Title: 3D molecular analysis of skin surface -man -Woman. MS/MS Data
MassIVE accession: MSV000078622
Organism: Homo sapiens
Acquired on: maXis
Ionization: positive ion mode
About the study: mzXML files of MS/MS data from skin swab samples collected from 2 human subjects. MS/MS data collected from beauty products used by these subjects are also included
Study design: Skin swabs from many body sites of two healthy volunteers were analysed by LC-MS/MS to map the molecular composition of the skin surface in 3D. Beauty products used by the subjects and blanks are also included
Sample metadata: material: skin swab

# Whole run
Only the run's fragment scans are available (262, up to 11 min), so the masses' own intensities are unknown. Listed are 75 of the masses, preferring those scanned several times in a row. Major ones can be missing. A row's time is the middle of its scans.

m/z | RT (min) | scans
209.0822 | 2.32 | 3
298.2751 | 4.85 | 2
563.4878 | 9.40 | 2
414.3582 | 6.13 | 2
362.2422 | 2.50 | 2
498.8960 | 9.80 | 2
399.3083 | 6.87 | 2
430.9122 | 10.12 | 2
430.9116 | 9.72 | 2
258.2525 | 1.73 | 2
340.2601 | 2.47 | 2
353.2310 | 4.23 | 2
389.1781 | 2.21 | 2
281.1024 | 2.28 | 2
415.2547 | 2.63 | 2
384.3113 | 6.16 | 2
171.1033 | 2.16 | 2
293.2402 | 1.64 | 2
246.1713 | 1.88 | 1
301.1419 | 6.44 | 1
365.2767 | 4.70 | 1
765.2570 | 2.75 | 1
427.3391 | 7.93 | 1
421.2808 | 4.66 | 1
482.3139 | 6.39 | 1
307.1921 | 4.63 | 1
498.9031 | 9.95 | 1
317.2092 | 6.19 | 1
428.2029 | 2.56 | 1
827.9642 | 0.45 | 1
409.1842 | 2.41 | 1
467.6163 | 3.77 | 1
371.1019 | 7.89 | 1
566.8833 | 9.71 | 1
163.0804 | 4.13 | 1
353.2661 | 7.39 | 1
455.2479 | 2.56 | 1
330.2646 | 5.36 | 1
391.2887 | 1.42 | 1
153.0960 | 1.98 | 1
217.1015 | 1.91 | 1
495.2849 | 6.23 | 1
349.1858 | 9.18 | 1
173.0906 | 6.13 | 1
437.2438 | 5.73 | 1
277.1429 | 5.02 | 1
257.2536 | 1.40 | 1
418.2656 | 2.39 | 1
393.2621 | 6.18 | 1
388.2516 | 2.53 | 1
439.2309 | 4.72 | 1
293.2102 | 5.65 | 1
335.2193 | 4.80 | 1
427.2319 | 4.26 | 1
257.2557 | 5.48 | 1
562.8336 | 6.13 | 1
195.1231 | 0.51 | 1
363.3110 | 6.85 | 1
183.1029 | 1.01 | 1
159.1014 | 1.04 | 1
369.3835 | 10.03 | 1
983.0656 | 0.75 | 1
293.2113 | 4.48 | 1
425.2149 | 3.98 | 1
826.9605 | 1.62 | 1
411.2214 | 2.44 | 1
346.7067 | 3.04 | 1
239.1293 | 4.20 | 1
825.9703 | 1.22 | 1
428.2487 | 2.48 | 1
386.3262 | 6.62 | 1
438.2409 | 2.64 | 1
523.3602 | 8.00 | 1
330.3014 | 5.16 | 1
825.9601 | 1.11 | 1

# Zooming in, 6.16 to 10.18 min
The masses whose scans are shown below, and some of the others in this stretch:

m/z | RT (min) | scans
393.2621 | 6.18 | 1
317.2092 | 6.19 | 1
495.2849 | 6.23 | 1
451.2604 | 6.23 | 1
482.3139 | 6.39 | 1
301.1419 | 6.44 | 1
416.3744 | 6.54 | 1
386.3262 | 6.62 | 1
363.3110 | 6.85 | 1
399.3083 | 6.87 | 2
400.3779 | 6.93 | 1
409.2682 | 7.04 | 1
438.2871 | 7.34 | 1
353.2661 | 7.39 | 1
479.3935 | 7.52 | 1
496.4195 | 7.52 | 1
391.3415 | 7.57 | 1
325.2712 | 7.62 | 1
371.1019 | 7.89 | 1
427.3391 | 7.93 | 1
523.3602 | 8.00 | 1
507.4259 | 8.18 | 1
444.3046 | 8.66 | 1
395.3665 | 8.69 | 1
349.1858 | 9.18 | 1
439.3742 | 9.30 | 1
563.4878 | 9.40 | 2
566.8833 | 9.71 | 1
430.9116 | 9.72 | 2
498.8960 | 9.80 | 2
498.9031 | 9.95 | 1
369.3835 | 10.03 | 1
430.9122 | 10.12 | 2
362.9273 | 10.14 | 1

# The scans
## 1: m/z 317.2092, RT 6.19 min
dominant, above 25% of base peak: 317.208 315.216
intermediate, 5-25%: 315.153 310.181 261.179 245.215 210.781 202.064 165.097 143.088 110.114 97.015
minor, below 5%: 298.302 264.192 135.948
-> Ion formula probably C18H30NaO3+. Another ion of the same compound would help confirm this.

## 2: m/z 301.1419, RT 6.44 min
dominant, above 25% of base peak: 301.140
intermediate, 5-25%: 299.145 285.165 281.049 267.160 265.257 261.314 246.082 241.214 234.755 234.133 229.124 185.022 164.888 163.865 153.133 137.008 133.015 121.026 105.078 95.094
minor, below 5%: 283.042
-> The ion is C16H22NaO4+. Another ion of the same compound would help confirm this.

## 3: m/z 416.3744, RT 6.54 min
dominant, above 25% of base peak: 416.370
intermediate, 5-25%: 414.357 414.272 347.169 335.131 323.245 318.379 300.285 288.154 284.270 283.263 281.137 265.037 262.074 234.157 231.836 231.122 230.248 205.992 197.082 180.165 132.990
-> Ion formula probably C24H50NO4+.

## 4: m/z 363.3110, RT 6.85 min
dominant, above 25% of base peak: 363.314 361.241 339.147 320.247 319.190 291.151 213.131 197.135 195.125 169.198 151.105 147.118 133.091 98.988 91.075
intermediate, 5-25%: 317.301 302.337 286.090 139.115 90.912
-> Ion formula probably C20H43O5+. This scan alone may not settle the call. Some main peaks are unassigned, so the spectrum may be mixed.

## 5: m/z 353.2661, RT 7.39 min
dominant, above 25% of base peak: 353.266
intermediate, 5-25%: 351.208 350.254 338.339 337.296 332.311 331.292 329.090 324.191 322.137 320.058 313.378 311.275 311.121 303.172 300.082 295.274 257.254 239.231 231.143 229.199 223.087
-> Ion formula probably C19H38NaO4+. Another ion of the same compound would help confirm this.

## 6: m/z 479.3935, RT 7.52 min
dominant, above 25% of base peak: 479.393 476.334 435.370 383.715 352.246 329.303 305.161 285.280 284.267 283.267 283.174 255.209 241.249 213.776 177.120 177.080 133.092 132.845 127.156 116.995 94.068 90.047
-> Ion formula probably C26H55O7+.

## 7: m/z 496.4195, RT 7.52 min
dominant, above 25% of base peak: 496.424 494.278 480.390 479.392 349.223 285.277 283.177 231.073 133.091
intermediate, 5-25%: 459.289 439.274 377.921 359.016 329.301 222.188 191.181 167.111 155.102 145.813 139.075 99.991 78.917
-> Ion formula probably C26H58NO7+. Some main peaks are unassigned, so the spectrum may be mixed.

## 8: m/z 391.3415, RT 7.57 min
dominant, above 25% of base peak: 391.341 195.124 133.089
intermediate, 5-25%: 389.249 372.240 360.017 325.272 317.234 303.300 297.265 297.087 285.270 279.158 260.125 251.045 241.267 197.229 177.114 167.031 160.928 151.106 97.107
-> Ion formula probably C22H47O5+. This scan alone may not settle the call. Some main peaks are unassigned, so the spectrum may be mixed.

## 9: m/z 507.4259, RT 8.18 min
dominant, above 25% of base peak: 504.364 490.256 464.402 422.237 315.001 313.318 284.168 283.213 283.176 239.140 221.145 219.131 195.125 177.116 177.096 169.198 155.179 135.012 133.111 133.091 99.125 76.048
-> Ion formula probably C28H59O7+. Some main peaks are unassigned, so the spectrum may be mixed.

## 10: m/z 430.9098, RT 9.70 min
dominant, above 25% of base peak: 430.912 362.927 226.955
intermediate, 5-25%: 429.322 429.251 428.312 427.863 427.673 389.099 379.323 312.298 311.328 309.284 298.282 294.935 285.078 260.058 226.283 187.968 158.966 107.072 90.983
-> Likely salt cluster ion. This scan alone may not settle the call. (p = 0.71)

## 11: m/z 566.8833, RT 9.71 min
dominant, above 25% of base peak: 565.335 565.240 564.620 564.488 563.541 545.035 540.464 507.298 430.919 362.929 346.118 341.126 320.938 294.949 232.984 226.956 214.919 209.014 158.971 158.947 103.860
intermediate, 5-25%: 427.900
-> Likely inorganic or metal-containing ion. (p = 0.65)

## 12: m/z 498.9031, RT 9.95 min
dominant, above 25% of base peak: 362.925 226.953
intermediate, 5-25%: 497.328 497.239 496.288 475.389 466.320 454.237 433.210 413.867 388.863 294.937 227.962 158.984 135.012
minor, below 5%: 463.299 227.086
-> Likely salt cluster ion. This scan alone may not settle the call. (p = 0.67)

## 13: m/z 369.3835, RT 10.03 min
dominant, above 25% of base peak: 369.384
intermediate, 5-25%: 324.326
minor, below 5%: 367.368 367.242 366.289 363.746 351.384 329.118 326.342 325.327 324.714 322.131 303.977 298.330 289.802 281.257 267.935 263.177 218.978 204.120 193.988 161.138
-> Ion formula probably C23H49N2O+. (p = 0.69).
Possible structures for C23H48N2O [M+H]+ (probability): Stearamidopropyl dimethylamine, CCCCCCCCCCCCCCCCCC(=O)NCCCN(C)C: 46% | N-[3-(dimethylamino)propyl]-16-methylheptadecanamide, CC(C)CCCCCCCCCCCCCCC(=O)NCCCN(C)C: 7% | not listed: 47%
Peaks: 324.326 C21H42NO+ (loss of C2H7N) | 326.342 C21H44NO+ (loss of C2H5N) | 369.384 C23H49N2O+ (precursor)

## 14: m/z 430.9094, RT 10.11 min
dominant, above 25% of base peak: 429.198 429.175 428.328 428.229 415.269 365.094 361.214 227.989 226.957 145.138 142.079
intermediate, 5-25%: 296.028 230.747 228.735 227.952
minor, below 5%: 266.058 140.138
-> Likely inorganic or metal-containing ion. This scan alone may not settle the call. (p = 0.68)

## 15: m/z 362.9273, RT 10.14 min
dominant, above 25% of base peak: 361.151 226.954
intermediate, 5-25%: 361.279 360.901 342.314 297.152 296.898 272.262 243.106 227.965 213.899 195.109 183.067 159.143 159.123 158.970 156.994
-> Likely salt cluster ion. This scan alone may not settle the call. (p = 0.72)

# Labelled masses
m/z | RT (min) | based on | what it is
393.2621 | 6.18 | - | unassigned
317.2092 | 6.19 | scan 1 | tentatively C18H30NaO3+
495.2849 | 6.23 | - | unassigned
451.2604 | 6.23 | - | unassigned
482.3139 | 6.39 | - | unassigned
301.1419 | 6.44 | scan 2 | probably C16H22NaO4+
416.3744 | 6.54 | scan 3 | tentatively C24H50NO4+
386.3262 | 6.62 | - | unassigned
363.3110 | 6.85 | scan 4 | tentatively C20H43O5+ (the spectrum may be mixed)
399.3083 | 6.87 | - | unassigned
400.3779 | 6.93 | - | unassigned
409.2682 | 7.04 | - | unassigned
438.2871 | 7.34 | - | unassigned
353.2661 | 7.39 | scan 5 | tentatively C19H38NaO4+
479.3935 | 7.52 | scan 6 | tentatively C26H55O7+
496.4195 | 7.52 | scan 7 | tentatively C26H58NO7+ (the spectrum may be mixed)
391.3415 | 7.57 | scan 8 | tentatively C22H47O5+ (the spectrum may be mixed)
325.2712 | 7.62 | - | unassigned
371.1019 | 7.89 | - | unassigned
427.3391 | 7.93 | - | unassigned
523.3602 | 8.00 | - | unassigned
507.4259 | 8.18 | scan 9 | tentatively C28H59O7+ (the spectrum may be mixed)
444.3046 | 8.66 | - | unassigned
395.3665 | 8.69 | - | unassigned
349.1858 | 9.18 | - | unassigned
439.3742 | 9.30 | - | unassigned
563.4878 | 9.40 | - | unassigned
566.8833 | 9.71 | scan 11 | probably an inorganic or metal-containing ion
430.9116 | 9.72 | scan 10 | probably a salt cluster ion
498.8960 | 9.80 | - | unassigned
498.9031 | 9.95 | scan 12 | probably a salt cluster ion
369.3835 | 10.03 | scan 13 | tentatively C23H49N2O+
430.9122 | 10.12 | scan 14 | probably an inorganic or metal-containing ion
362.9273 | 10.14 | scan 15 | probably a salt cluster ion